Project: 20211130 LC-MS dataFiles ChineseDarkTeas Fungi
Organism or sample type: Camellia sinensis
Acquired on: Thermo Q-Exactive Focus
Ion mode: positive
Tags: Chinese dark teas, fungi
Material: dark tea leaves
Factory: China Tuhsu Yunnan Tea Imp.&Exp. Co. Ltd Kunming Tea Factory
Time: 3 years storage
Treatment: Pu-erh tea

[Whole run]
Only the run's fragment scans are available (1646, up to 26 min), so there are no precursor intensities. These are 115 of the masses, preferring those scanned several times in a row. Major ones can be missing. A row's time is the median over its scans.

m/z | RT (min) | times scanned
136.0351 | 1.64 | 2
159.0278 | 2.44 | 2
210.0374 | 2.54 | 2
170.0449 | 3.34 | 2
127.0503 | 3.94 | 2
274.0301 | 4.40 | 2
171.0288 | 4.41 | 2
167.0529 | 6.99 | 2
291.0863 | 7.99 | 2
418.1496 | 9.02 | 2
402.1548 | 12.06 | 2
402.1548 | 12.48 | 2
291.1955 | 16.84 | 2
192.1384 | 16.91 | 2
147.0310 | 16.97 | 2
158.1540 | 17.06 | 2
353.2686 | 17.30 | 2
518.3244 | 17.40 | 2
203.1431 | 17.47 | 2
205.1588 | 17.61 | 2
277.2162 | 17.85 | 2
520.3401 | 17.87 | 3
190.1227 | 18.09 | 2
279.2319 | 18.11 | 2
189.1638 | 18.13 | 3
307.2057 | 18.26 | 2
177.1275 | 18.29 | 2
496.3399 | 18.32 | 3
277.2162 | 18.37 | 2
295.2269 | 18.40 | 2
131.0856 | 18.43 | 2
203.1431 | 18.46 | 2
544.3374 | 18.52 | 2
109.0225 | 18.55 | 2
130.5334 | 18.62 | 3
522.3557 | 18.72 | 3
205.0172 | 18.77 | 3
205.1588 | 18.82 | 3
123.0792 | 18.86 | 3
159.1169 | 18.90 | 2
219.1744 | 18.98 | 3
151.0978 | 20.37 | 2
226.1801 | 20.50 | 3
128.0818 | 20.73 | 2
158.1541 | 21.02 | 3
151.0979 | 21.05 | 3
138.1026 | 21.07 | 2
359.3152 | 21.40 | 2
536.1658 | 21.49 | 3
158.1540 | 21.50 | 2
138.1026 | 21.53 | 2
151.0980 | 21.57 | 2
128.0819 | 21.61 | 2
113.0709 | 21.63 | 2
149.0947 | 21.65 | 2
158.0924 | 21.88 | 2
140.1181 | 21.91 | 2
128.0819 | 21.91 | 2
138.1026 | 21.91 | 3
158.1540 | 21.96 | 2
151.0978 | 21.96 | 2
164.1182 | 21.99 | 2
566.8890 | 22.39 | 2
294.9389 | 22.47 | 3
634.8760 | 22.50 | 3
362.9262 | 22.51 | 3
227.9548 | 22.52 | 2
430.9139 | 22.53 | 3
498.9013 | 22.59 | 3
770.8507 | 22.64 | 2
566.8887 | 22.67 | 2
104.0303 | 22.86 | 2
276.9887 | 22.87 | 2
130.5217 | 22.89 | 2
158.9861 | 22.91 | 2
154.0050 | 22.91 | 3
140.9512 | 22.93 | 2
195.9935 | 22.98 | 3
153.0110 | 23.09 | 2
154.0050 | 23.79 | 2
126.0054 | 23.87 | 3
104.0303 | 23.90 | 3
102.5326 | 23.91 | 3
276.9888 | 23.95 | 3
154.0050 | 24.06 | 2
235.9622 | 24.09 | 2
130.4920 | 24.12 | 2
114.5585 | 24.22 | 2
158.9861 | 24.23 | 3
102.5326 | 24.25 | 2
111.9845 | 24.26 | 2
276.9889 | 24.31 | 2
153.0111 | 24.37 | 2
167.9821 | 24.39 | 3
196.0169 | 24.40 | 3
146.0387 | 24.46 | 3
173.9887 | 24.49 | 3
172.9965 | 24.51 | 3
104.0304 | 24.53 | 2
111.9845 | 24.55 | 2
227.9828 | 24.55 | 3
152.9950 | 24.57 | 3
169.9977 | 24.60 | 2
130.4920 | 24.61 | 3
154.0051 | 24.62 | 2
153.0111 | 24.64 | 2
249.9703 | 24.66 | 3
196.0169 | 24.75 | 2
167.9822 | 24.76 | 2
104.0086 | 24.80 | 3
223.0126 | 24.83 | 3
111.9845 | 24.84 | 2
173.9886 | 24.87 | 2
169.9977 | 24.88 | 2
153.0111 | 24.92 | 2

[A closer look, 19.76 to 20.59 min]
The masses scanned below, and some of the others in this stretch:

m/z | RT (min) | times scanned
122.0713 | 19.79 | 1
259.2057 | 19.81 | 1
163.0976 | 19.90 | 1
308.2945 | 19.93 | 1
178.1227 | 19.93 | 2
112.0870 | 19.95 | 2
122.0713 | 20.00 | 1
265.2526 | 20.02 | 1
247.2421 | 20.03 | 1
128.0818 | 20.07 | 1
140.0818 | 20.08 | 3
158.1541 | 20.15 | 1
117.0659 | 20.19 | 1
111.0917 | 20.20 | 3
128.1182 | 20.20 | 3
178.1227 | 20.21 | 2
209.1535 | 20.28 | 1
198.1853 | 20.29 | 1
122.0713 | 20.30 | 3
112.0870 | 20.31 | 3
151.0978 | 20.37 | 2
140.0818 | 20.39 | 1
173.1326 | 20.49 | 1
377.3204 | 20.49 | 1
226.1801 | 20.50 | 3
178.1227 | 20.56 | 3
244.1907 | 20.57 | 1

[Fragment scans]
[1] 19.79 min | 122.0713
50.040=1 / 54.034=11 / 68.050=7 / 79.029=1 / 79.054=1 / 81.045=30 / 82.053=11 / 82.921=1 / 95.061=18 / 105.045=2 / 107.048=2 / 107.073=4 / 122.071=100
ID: Composition C6H8N3+; not identified further. Confidence 1.00.
Assigned peaks: 54.034: C3H4N+ (loss of C3H4N2); 68.050: C4H6N+ (loss of C2H2N2); 81.045: C4H5N2+ (loss of C2H3N); 95.061: C5H7N2+ (loss of HCN); 105.045: C6H5N2+ (loss of NH3); 122.071: precursor

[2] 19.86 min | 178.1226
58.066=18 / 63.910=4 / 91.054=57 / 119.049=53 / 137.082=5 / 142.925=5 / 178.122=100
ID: Composition C11H16NO+; not identified further. Confidence 1.00.
Chance of each structure for C11H16NO [M]+: (3-formylphenyl)methyl-trimethylazanium, C[N+](C)(C)Cc1cccc(C=O)c1 34%; (2-formylphenyl)methyl-trimethylazanium, C[N+](C)(C)Cc1ccccc1C=O 27%; trimethyl(phenacyl)azanium, C[N+](C)(C)CC(=O)c1ccccc1 16%; (4-formylphenyl)methyl-trimethylazanium, C[N+](C)(C)Cc1ccc(C=O)cc1 4%; something else 19%
Assigned peaks: 58.066: C3H8N+; 91.054: C7H7+ (loss of C4H9NO); 119.049: C8H7O+ (loss of C3H9N); 178.122: precursor

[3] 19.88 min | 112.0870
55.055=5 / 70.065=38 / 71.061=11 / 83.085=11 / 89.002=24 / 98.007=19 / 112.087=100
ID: Likely formula C5H9N3 ([M+H]+, ion C5H10N3+). Confidence 0.93.
Chance of each structure for C5H9N3 [M+H]+: 4,5-dimethyl-1H-imidazol-2-amine, Cc1nc(N)[nH]c1C 10%; Betazole, NCCc1ccn[nH]1 6%; N'-cyano-N,N-dimethylethanimidamide, CC(=NC#N)N(C)C 3%; something else 81%
Assigned peaks: 55.055: C4H7+ (loss of CH3N3); 70.065: C4H8N+ (loss of CH2N2); 71.061: C3H7N2+ (loss of C2H3N); 112.087: precursor

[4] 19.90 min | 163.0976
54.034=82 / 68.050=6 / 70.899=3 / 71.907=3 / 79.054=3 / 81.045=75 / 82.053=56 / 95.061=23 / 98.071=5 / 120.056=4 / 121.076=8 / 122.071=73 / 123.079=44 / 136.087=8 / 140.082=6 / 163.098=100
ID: Composition C8H11N4+; not identified further. Confidence 1.00.
Assigned peaks: 54.034: C3H4N+; 68.050: C4H6N+ (loss of C4H5N3); 79.054: C6H7+ (loss of C2H4N4); 81.045: C4H5N2+ (loss of C4H6N2); 95.061: C5H7N2+ (loss of C3H4N2); 98.071: C4H8N3+ (loss of C4H3N); 120.056: C6H6N3+ (loss of C2H5N); 121.076: C7H9N2+ (loss of CH2N2); 122.071: C6H8N3+ (loss of C2H3N); 123.079: C6H9N3+•; 136.087: C7H10N3+ (loss of HCN); 163.098: precursor

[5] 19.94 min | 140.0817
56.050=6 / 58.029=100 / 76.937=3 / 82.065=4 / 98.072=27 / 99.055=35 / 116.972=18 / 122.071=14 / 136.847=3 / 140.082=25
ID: Composition C6H10N3O+; not identified further. Confidence 1.00.
Assigned peaks: 56.050: C3H6N+ (loss of C3H4N2O); 58.029: C2H4NO+ (loss of C4H6N2); 98.072: C4H8N3+ (loss of C2H2O); 99.055: C4H7N2O+ (loss of C2H3N); 122.071: C6H8N3+ (loss of H2O); 140.082: precursor

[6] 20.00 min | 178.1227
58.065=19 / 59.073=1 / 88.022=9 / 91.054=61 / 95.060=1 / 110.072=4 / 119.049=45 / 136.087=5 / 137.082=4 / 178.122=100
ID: Composition C11H16NO+; not identified further. Confidence 1.00.
Chance of each structure for C11H16NO [M]+: trimethyl(phenacyl)azanium, C[N+](C)(C)CC(=O)c1ccccc1 45%; (4-formylphenyl)methyl-trimethylazanium, C[N+](C)(C)Cc1ccc(C=O)cc1 7%; trimethyl-(2-oxo-1-phenylethyl)azanium, C[N+](C)(C)C(C=O)c1ccccc1 4%; something else 44%
Assigned peaks: 58.065: C3H8N+; 91.054: C7H7+ (loss of C4H9NO); 119.049: C8H7O+ (loss of C3H9N); 178.122: precursor

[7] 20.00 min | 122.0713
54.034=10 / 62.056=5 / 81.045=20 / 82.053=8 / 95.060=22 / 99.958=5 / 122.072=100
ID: Composition C6H8N3+; not identified further. Confidence 1.00.
Assigned peaks: 54.034: C3H4N+ (loss of C3H4N2); 81.045: C4H5N2+ (loss of C2H3N); 95.060: C5H7N2+ (loss of HCN); 122.072: precursor

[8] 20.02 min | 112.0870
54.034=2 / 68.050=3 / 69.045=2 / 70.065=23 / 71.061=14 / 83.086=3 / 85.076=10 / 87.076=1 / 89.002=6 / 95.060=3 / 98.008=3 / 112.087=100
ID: Composition C5H10N3+; not identified further. Confidence 1.00. Class: Azoles.
Assigned peaks: 54.034: C3H4N+ (loss of C2H6N2); 68.050: C4H6N+ (loss of CH4N2); 69.045: C3H5N2+ (loss of C2H5N); 70.065: C4H8N+ (loss of CH2N2); 71.061: C3H7N2+ (loss of C2H3N); 85.076: C4H9N2+ (loss of HCN); 95.060: C5H7N2+ (loss of NH3); 112.087: precursor

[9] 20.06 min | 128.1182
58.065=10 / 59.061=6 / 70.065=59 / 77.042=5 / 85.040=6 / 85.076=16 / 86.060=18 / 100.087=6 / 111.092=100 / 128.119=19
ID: Composition C6H14N3+; not identified further. Confidence 1.00.
Chance of each structure for C6H13N3 [M+H]+: (2-methyl-1,4,5,6-tetrahydropyrimidin-6-yl)methanamine, CC1=NCCC(CN)N1 12%; 3-(3-aminopropylamino)propanenitrile, N#CCCNCCCN 6%; something else 82%
Assigned peaks: 58.065: C3H8N+ (loss of C3H6N2); 59.061: C2H7N2+ (loss of C4H7N); 70.065: C4H8N+ (loss of C2H6N2); 85.076: C4H9N2+ (loss of C2H5N); 100.087: C4H10N3+ (loss of C2H4); 111.092: C6H11N2+ (loss of NH3); 128.119: precursor

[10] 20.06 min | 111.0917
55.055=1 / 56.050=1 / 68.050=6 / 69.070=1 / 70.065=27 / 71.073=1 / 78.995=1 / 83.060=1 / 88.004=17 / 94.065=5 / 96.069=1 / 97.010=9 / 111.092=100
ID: Composition C6H11N2+; not identified further. Confidence 1.00.
Assigned peaks: 68.050: C4H6N+ (loss of C2H5N); 70.065: C4H8N+ (loss of C2H3N); 94.065: C6H8N+ (loss of NH3); 111.092: precursor

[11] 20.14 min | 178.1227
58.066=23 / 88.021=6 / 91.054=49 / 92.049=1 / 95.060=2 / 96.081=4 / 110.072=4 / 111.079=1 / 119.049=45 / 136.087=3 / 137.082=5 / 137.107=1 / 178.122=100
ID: Composition C11H16NO+; not identified further. Confidence 1.00.
Chance of each structure for C11H16NO [M]+: trimethyl(phenacyl)azanium, C[N+](C)(C)CC(=O)c1ccccc1 45%; (4-formylphenyl)methyl-trimethylazanium, C[N+](C)(C)Cc1ccc(C=O)cc1 7%; trimethyl-(2-oxo-1-phenylethyl)azanium, C[N+](C)(C)C(C=O)c1ccccc1 4%; something else 44%
Assigned peaks: 58.066: C3H8N+; 91.054: C7H7+ (loss of C4H9NO); 96.081: C6H10N+ (loss of C5H6O); 119.049: C8H7O+ (loss of C3H9N); 178.122: precursor

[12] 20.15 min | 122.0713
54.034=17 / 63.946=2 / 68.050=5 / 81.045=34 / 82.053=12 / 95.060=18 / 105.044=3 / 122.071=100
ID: Composition C6H8N3+; not identified further. Confidence 1.00.
Assigned peaks: 54.034: C3H4N+ (loss of C3H4N2); 68.050: C4H6N+ (loss of C2H2N2); 81.045: C4H5N2+ (loss of C2H3N); 95.060: C5H7N2+ (loss of HCN); 105.044: C6H5N2+ (loss of NH3); 122.071: precursor

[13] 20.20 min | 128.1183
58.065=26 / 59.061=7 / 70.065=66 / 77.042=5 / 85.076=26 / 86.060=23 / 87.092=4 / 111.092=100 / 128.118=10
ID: Likely formula C6H13N3 ([M+H]+, ion C6H14N3+). Confidence 0.90.
Chance of each structure for C6H13N3 [M+H]+: 2-(2-methyl-4,5-dihydroimidazol-1-yl)ethanamine, CC1=NCCN1CCN 23%; (2-methyl-1,4,5,6-tetrahydropyrimidin-6-yl)methanamine, CC1=NCCC(CN)N1 6%; 2,6-dimethyl-1,4,5,6-tetrahydropyrimidin-4-amine, CC1=NC(N)CC(C)N1 4%; something else 67%
Assigned peaks: 58.065: C3H8N+ (loss of C3H6N2); 59.061: C2H7N2+ (loss of C4H7N); 70.065: C4H8N+ (loss of C2H6N2); 85.076: C4H9N2+ (loss of C2H5N); 87.092: C4H11N2+ (loss of C2H3N); 111.092: C6H11N2+ (loss of NH3); 128.118: precursor

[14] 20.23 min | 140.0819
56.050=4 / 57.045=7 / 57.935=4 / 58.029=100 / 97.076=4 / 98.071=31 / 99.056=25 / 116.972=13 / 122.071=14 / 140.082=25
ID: Composition C6H10N3O+; not identified further. Confidence 1.00.
Assigned peaks: 56.050: C3H6N+ (loss of C3H4N2O); 57.045: C2H5N2+ (loss of C4H5NO); 58.029: C2H4NO+ (loss of C4H6N2); 98.071: C4H8N3+ (loss of C2H2O); 99.056: C4H7N2O+ (loss of C2H3N); 122.071: C6H8N3+ (loss of H2O); 140.082: precursor

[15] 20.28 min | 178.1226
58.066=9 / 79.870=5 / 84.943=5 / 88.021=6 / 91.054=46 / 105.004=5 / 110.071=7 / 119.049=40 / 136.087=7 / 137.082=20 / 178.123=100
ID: Composition C11H16NO+; not identified further. Confidence 1.00.
Chance of each structure for C11H16NO [M]+: trimethyl(phenacyl)azanium, C[N+](C)(C)CC(=O)c1ccccc1 45%; (4-formylphenyl)methyl-trimethylazanium, C[N+](C)(C)Cc1ccc(C=O)cc1 7%; trimethyl-(2-oxo-1-phenylethyl)azanium, C[N+](C)(C)C(C=O)c1ccccc1 4%; something else 44%
Assigned peaks: 58.066: C3H8N+; 91.054: C7H7+ (loss of C4H9NO); 119.049: C8H7O+ (loss of C3H9N); 178.123: precursor

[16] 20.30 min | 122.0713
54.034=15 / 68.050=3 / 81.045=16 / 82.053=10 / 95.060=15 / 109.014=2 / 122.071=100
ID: Composition C6H8N3+; not identified further. Confidence 1.00.
Assigned peaks: 54.034: C3H4N+ (loss of C3H4N2); 68.050: C4H6N+ (loss of C2H2N2); 81.045: C4H5N2+ (loss of C2H3N); 95.060: C5H7N2+ (loss of HCN); 122.071: precursor

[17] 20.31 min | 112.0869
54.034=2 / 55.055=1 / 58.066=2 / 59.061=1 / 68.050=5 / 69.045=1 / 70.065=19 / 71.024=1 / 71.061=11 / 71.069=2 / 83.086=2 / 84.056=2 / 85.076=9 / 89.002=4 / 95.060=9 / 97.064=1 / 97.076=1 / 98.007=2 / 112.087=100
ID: Composition C5H10N3+; not identified further. Confidence 1.00.
Assigned peaks: 54.034: C3H4N+ (loss of C2H6N2); 58.066: C3H8N+ (loss of C2H2N2); 59.061: C2H7N2+ (loss of C3H3N); 68.050: C4H6N+ (loss of CH4N2); 70.065: C4H8N+ (loss of CH2N2); 71.061: C3H7N2+ (loss of C2H3N); 84.056: C3H6N3+ (loss of C2H4); 85.076: C4H9N2+ (loss of HCN); 95.060: C5H7N2+ (loss of NH3); 112.087: precursor

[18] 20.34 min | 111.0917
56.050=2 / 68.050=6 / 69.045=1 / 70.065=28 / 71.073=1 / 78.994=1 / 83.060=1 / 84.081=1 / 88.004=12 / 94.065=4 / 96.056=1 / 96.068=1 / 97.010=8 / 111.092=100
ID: Composition C6H11N2+; not identified further. Confidence 1.00.
Assigned peaks: 56.050: C3H6N+ (loss of C3H5N); 68.050: C4H6N+ (loss of C2H5N); 70.065: C4H8N+ (loss of C2H3N); 84.081: C5H10N+ (loss of HCN); 94.065: C6H8N+ (loss of NH3); 111.092: precursor

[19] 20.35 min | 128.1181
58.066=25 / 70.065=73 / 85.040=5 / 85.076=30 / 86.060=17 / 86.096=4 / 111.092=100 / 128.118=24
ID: Composition C6H14N3+; not identified further. Confidence 1.00.
Chance of each structure for C6H13N3 [M+H]+: 3-(3-aminopropylamino)propanenitrile, N#CCCNCCCN 10%; (2-methyl-1,4,5,6-tetrahydropyrimidin-6-yl)methanamine, CC1=NCCC(CN)N1 6%; something else 84%
Assigned peaks: 58.066: C3H8N+ (loss of C3H6N2); 70.065: C4H8N+ (loss of C2H6N2); 85.076: C4H9N2+ (loss of C2H5N); 86.096: C5H12N+ (loss of CH2N2); 111.092: C6H11N2+ (loss of NH3); 128.118: precursor

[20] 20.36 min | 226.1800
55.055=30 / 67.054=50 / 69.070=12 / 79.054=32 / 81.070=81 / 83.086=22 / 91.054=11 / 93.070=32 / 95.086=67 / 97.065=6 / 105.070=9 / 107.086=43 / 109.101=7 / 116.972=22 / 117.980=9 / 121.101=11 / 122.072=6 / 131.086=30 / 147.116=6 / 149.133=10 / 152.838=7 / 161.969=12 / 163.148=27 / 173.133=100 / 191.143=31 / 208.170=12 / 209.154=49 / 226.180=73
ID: Composition C13H24NO2+; not identified further. Confidence 1.00.
Assigned peaks: 55.055: C4H7+; 67.054: C5H7+; 69.070: C5H9+; 79.054: C6H7+; 81.070: C6H9+; 83.086: C6H11+; 91.054: C7H7+; 93.070: C7H9+; 95.086: C7H11+; 97.065: C6H9O+; 105.070: C8H9+; 107.086: C8H11+; 109.101: C8H13+; 121.101: C9H13+; 131.086: C10H11+; 149.133: C11H17+ (loss of C2H7NO2); 163.148: C12H19+ (loss of CH5NO2); 173.133: C13H17+ (loss of 2 H2O + NH3); 191.143: C13H19O+ (loss of H2O + NH3); 208.170: C13H22NO+ (loss of H2O); 209.154: C13H21O2+ (loss of NH3); 226.180: precursor

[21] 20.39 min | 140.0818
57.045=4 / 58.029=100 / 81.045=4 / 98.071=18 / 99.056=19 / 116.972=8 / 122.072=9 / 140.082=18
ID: Composition C6H10N3O+; not identified further. Confidence 1.00.
Assigned peaks: 58.029: C2H4NO+ (loss of C4H6N2); 98.071: C4H8N3+ (loss of C2H2O); 99.056: C4H7N2O+ (loss of C2H3N); 122.072: C6H8N3+ (loss of H2O); 140.082: precursor

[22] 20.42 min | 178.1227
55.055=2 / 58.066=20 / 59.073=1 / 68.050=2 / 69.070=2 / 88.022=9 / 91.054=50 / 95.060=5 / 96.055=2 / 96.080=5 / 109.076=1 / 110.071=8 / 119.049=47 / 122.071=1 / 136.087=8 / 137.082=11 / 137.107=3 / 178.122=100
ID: Composition C11H16NO+; not identified further. Confidence 1.00.
Chance of each structure for C11H16NO [M]+: trimethyl(phenacyl)azanium, C[N+](C)(C)CC(=O)c1ccccc1 45%; (4-formylphenyl)methyl-trimethylazanium, C[N+](C)(C)Cc1ccc(C=O)cc1 7%; trimethyl-(2-oxo-1-phenylethyl)azanium, C[N+](C)(C)C(C=O)c1ccccc1 4%; something else 44%
Assigned peaks: 58.066: C3H8N+; 68.050: C4H6N+; 69.070: C5H9+; 91.054: C7H7+ (loss of C4H9NO); 96.080: C6H10N+ (loss of C5H6O); 119.049: C8H7O+ (loss of C3H9N); 178.122: precursor

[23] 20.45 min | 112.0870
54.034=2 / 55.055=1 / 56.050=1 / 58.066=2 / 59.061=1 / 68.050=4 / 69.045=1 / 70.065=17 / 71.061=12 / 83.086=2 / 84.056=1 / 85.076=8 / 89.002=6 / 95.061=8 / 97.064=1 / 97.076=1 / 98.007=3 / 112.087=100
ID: Composition C5H10N3+; not identified further. Confidence 1.00.
Assigned peaks: 54.034: C3H4N+ (loss of C2H6N2); 58.066: C3H8N+ (loss of C2H2N2); 68.050: C4H6N+ (loss of CH4N2); 70.065: C4H8N+ (loss of CH2N2); 71.061: C3H7N2+ (loss of C2H3N); 84.056: C3H6N3+ (loss of C2H4); 85.076: C4H9N2+ (loss of HCN); 95.061: C5H7N2+ (loss of NH3); 112.087: precursor

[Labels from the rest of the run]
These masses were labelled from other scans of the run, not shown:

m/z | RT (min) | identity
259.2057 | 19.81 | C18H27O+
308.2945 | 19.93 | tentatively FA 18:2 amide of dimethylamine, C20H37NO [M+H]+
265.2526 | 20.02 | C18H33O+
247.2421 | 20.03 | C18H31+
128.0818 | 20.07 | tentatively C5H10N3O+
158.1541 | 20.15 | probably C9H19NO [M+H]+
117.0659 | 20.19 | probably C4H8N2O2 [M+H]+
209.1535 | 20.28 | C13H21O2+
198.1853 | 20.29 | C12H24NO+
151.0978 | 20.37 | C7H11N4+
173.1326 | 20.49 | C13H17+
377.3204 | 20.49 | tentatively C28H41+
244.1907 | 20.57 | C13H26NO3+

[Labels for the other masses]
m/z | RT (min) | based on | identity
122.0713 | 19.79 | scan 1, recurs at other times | C6H8N3+ (perhaps background, or a peak's tail)
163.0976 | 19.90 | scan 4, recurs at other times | C8H11N4+ (perhaps background, or a peak's tail)
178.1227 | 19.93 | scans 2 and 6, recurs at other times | C11H16NO+ (perhaps background, or a peak's tail)
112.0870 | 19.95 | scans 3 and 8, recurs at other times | probably C5H9N3 [M+H]+ (perhaps background, or a peak's tail)
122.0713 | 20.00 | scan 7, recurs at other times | C6H8N3+ (perhaps background, or a peak's tail)
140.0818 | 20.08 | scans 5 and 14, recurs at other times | C6H10N3O+ (perhaps background, or a peak's tail)
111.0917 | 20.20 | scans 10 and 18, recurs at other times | C6H11N2+ (perhaps background, or a peak's tail)
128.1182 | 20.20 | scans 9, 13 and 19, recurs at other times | probably C6H13N3 [M+H]+ (perhaps background, or a peak's tail)
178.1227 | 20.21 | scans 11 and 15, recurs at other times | C11H16NO+ (perhaps background, or a peak's tail)
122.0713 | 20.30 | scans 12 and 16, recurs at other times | C6H8N3+ (perhaps background, or a peak's tail)
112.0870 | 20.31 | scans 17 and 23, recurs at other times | C5H10N3+ (perhaps background, or a peak's tail)
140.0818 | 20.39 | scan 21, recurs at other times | C6H10N3O+ (perhaps background, or a peak's tail)
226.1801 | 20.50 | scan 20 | C13H24NO2+
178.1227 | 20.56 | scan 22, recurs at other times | C11H16NO+ (perhaps background, or a peak's tail)